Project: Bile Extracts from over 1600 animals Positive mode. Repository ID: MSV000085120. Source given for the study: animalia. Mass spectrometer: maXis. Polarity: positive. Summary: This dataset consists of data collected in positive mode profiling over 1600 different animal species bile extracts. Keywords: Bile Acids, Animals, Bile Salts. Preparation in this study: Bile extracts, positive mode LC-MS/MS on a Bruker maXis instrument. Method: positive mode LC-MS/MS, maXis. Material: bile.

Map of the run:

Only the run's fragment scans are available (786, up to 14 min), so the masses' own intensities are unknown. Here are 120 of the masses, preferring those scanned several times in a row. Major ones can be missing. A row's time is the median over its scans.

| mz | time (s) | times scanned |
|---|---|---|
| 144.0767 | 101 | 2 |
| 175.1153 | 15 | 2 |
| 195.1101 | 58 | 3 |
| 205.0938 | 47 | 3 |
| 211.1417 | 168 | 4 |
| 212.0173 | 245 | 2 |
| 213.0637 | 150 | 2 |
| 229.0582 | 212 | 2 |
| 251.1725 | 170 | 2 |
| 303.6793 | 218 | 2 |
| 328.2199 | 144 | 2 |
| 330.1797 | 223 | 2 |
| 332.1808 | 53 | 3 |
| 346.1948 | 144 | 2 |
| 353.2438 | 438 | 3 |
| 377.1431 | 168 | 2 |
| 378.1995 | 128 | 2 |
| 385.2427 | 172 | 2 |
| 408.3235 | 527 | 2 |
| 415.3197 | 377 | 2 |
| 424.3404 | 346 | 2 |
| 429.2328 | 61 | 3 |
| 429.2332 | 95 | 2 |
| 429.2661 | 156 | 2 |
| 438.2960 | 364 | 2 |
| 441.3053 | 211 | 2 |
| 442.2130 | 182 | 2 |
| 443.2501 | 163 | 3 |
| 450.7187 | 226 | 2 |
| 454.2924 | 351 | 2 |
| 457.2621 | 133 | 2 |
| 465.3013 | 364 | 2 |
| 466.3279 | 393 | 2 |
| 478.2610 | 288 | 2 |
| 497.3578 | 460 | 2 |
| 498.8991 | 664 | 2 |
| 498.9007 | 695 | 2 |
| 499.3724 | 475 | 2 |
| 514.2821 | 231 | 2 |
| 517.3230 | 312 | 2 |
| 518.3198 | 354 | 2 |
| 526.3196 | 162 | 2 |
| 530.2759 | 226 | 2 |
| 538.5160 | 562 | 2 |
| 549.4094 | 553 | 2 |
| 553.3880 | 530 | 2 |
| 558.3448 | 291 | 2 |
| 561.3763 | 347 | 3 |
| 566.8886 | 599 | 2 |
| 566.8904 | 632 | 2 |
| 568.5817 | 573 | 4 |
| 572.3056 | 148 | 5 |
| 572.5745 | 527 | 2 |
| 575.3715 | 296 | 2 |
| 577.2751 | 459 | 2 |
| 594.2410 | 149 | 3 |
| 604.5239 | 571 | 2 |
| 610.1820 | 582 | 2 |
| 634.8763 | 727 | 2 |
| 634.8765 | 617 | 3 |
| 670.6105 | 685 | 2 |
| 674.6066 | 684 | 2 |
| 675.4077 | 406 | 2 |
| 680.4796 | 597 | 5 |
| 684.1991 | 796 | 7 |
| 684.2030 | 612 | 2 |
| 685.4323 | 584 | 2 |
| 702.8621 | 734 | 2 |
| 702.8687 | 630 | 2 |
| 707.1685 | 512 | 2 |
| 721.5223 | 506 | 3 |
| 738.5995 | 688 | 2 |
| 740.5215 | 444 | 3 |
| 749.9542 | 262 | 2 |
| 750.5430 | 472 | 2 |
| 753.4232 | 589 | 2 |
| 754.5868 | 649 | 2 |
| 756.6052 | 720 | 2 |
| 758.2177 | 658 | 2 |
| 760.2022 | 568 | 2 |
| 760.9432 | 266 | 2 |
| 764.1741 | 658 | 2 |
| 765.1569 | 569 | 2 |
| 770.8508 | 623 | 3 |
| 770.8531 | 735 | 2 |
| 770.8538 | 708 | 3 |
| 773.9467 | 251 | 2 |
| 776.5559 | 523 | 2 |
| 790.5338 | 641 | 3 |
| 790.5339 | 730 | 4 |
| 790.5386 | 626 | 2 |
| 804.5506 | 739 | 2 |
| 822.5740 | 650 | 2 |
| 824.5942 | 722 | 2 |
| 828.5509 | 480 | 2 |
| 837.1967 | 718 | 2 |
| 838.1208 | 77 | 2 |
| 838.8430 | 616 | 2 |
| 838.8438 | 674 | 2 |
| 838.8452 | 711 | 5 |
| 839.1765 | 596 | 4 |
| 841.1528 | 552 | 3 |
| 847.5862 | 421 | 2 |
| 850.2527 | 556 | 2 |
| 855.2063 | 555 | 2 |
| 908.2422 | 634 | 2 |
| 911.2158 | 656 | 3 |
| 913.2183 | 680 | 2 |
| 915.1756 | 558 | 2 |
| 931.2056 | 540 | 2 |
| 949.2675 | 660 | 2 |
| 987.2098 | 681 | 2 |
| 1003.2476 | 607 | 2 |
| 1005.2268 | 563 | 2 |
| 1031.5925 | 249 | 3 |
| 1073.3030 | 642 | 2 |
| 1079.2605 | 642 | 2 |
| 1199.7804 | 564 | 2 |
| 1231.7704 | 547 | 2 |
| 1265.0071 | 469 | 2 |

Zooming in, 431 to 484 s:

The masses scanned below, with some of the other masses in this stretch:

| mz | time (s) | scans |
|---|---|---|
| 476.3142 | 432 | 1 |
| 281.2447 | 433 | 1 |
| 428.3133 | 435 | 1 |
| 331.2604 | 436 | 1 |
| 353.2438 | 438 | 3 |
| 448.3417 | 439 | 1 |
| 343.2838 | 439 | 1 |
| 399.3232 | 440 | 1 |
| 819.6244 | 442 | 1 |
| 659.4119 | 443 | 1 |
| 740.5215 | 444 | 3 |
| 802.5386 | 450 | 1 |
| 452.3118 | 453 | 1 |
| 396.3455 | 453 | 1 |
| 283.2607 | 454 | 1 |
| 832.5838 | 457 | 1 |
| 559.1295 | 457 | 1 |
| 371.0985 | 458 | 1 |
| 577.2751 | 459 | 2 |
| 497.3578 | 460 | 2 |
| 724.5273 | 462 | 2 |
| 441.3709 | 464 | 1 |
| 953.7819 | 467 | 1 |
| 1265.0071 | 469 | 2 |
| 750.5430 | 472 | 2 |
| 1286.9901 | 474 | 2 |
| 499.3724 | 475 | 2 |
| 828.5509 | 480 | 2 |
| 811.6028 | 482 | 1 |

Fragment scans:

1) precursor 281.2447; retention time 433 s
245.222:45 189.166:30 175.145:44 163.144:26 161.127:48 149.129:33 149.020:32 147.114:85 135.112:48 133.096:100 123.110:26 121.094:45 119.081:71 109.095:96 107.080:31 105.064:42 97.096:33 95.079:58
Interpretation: Best ion formula, uncertain: C18H33O2+. This scan alone may not settle the call. Much of the strong signal is not assigned to this ion.

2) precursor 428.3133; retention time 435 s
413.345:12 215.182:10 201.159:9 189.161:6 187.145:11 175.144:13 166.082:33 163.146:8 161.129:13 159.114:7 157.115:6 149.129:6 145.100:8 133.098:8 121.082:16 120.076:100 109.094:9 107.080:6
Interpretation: The ion is C27H42NO3+. Likely class: Carboxylic acids and derivatives.
Peak formulas, by exact mass:
- 133.098 C10H13+
- 145.100 C11H13+
- 149.129 C11H17+
- 159.114 C12H15+
- 161.129 C12H17+
- 163.146 C12H19+
- 187.145 C14H19+
- 189.161 C14H21+
- 201.159 C15H21+

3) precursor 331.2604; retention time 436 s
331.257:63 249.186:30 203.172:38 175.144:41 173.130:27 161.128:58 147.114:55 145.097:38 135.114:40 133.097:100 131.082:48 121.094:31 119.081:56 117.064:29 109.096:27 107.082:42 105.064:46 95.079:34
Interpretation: Best ion formula, uncertain: C22H35O2+. This scan alone may not settle the call. Much of the strong signal is not assigned to this ion.

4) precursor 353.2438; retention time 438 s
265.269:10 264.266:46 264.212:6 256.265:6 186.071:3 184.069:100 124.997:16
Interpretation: Best ion formula, uncertain: C24H33O2+. This scan alone may not settle the call. Much of the strong signal is not assigned to this ion.

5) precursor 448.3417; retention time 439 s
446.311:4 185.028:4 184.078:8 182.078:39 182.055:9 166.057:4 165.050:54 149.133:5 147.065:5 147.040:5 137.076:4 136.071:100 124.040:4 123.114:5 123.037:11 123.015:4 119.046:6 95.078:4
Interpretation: The ion is C27H46NO4+. Likely class: Carboxylic acids and derivatives. This scan alone may not settle the call.
Peak formulas, by exact mass:
- 123.114 C9H15+
- 147.065 C6H11O4+
- 149.133 C11H17+
- 182.078 C9H12NO3+

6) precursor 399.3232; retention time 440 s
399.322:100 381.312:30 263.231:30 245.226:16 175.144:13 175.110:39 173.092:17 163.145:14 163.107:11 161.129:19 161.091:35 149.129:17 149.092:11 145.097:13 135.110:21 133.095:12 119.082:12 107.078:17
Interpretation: The ion is C27H43O2+. This scan alone may not settle the call.

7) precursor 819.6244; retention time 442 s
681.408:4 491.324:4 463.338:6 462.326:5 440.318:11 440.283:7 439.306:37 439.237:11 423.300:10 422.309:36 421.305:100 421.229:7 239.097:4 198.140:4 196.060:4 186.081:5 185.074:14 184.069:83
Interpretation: Best ion formula, uncertain: C54H84NaO4+.
Peak formulas, by exact mass:
- 491.324 C34H44NaO+

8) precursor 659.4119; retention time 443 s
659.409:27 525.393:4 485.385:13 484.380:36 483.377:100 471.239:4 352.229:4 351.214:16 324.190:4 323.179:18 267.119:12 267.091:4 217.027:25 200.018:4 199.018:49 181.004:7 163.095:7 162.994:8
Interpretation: Best ion formula, uncertain: C36H60NaO9+.
Peak formulas, by exact mass:
- 163.095 C7H15O4+
- 483.377 C30H52NaO3+ loss of C6H8O6
- 659.409 C36H60NaO9+ precursor

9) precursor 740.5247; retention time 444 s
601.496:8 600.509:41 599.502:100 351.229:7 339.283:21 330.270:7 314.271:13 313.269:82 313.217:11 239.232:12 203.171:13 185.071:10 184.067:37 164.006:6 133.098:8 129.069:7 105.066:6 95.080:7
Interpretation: The ion is C41H75NO8P+. Likely class: Glycerophospholipids.
Peak formulas, by exact mass:
- 129.069 C10H9+
- 239.232 C16H31O+
- 313.269 C19H37O3+
- 339.283 C21H39O3+
- 599.502 C39H67O4+ loss of C2H8NO4P

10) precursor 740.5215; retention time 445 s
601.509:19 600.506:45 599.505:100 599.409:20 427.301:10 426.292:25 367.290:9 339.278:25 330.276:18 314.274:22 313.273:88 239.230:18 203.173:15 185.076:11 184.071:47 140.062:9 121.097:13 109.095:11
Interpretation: The ion is C41H75NO8P+. Likely class: Glycerophospholipids.
Peak formulas, by exact mass:
- 184.071 C5H15NO4P+
- 330.276 C22H36NO+
- 367.290 C19H44O4P+
- 426.292 C20H45NO6P+

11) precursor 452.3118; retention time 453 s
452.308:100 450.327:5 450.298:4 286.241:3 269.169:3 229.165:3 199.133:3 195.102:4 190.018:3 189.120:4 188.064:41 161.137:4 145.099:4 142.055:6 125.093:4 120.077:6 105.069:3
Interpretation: The ion is C27H43NNaO3+. Another ion of the same compound would help confirm this.

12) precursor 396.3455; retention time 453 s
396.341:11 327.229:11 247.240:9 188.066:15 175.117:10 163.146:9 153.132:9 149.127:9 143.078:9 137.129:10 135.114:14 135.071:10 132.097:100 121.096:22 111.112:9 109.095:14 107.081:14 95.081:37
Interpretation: Best ion formula, uncertain: C24H46NO3+. Much of the strong signal is not assigned to this ion.

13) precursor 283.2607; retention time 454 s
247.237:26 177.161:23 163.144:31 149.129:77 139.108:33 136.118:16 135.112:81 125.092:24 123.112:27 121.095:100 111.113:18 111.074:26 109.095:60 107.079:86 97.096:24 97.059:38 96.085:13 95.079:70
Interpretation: Best ion formula, uncertain: C18H35O2+. This scan alone may not settle the call. Much of the strong signal is not assigned to this ion.

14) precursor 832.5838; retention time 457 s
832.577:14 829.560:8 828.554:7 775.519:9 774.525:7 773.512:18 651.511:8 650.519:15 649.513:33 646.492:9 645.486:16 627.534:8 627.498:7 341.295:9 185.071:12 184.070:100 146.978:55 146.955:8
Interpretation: Best ion formula, uncertain: C46H84NNaO8P+. Likely class: Glycerophospholipids.
Peak formulas, by exact mass:
- 774.525 C43H78NNaO7P+ loss of C3H6O
- 775.519 C43H77NaO8P+ loss of C3H7N
- 832.577 C46H84NNaO8P+ precursor

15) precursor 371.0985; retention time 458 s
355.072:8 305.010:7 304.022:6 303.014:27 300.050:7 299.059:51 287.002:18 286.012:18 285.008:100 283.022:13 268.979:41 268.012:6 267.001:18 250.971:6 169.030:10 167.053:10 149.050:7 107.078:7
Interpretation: Likely siloxane background ion.

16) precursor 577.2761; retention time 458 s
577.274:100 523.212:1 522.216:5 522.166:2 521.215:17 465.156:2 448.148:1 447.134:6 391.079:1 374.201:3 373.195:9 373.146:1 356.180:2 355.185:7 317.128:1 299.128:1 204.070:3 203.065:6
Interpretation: Ion C32H42NaO8+, likely [M+Na]+ of C32H42O8; structure open.
Peak formulas, by exact mass:
- 203.065 C10H12NaO3+
- 299.128 C18H19O4+
- 391.079 C20H16NaO7+ loss of C12H26O
- 447.134 C24H24NaO7+ loss of C8H18O
- 577.274 C32H42NaO8+ precursor

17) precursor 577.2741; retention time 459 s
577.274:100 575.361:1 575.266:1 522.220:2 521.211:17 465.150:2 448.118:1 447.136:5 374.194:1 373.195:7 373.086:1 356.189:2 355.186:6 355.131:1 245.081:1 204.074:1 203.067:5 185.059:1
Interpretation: Ion C32H42NaO8+, likely [M+Na]+ of C32H42O8; structure open.
Peak formulas, by exact mass:
- 185.059 C12H9O2+
- 447.136 C24H24NaO7+ loss of C8H18O
- 465.150 C24H26NaO8+ loss of C8H16
- 521.211 C28H34NaO8+ loss of C4H8
- 577.274 C32H42NaO8+ precursor

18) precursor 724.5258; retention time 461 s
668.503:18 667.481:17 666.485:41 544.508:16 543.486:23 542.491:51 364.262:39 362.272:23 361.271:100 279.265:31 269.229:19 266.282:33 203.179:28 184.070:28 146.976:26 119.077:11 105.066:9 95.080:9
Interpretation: The ion is C41H75NO7P+. Likely class: Glycerophospholipids.
Peak formulas, by exact mass:
- 184.070 C5H15NO4P+
- 203.179 C15H23+
- 266.282 C18H36N+
- 279.265 C19H35O+
- 361.271 C23H37O3+
- 542.491 C36H64NO2+ loss of C5H11O5P
- 666.485 C38H69NO6P+ loss of C3H6O

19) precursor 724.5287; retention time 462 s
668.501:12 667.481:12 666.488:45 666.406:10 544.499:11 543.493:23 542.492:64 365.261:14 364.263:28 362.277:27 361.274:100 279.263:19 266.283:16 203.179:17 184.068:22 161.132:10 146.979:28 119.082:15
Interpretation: The ion is C41H75NO7P+. Likely class: Glycerophospholipids.
Peak formulas, by exact mass:
- 161.132 C12H17+
- 203.179 C15H23+
- 266.283 C18H36N+
- 279.263 C19H35O+
- 668.501 C38H71NO6P+ loss of C3H4O

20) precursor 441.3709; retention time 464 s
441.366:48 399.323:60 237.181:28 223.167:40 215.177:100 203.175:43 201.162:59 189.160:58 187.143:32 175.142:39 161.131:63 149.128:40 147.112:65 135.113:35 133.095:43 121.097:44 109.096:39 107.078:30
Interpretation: The ion is C30H49O2+.

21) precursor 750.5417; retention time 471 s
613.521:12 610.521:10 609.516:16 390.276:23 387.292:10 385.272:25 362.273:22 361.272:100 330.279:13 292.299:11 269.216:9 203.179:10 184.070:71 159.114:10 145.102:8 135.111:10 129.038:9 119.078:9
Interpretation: Best ion formula, uncertain: C43H77NO7P+. This scan alone may not settle the call.
Peak formulas, by exact mass:
- 159.114 C12H15+
- 184.070 C5H15NO4P+
- 203.179 C15H23+
- 292.299 C20H38N+
- 330.279 C22H36NO+
- 361.272 C23H37O3+
- 385.272 C25H37O3+
- 610.521 C37H73NO3P+ loss of C6H4O4

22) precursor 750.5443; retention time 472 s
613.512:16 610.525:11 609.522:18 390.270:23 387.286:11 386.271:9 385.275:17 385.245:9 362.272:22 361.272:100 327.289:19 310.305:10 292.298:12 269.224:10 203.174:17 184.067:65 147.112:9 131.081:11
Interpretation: Probably PE O-38:6, C43H76NO7P, as [M+H]+.
Peak formulas, by exact mass:
- 269.224 C20H29+
- 292.298 C20H38N+
- 310.305 C20H40NO+
- 361.272 C23H37O3+
- 387.286 C25H39O3+
- 390.270 C20H41NO4P+
- 609.522 C41H69O3+ loss of C2H8NO4P
- 610.525 C37H73NO3P+ loss of C6H4O4
- 613.512 C40H69O4+ loss of C3H8NO3P

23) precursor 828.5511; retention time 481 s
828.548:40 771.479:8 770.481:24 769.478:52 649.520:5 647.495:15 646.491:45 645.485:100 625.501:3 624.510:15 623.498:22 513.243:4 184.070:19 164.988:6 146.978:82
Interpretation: The ion is C46H80NNaO8P+. Likely class: Glycerophospholipids.
Peak formulas, by exact mass:
- 769.478 C43H71NaO8P+ loss of C3H9N
- 771.479 C43H73NaO8P+ loss of C3H7N
- 828.548 C46H80NNaO8P+ precursor

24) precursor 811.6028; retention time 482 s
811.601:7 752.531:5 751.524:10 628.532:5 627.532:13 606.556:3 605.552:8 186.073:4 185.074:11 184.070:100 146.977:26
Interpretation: A weak lead: PC 38:4, C46H84NO8P, [M+H]+. The selected precursor is its M+1 isotope peak.

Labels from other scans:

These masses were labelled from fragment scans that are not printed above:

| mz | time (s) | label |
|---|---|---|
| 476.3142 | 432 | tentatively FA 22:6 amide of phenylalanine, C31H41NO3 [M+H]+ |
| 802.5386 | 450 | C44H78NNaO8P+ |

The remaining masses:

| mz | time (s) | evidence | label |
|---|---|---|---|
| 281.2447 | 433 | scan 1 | tentatively C18H33O2+ (the spectrum may be mixed) |
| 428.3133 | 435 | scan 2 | C27H42NO3+ |
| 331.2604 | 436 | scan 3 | tentatively C22H35O2+ (the spectrum may be mixed) |
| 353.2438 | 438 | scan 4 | tentatively C24H33O2+ (the spectrum may be mixed) |
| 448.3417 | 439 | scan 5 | probably C27H46NO4+ |
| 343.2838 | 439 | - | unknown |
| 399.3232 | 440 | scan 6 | probably C27H43O2+ |
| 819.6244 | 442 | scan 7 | tentatively C54H84NaO4+ |
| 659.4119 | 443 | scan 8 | tentatively C36H60NaO9+ |
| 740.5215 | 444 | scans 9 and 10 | C41H75NO8P+ |
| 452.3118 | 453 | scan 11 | probably C27H43NNaO3+ |
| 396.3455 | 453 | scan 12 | tentatively C24H46NO3+ (the spectrum may be mixed) |
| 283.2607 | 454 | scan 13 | tentatively C18H35O2+ (the spectrum may be mixed) |
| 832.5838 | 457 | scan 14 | tentatively C46H84NNaO8P+ |
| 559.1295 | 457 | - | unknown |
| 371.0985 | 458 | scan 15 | probably a siloxane background ion |
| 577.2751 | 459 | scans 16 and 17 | probably C32H42O8 [M+Na]+ |
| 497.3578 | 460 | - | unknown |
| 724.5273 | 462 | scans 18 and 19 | C41H75NO7P+ |
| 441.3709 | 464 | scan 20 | probably C30H49O2+ |
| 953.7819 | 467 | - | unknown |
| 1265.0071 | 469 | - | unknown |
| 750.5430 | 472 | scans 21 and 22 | likely PE O-38:6, C43H76NO7P [M+H]+ |
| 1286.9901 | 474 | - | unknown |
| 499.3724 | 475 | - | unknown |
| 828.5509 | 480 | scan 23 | C46H80NNaO8P+ |
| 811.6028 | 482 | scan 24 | perhaps an isotope peak of C46H85NO8P+ |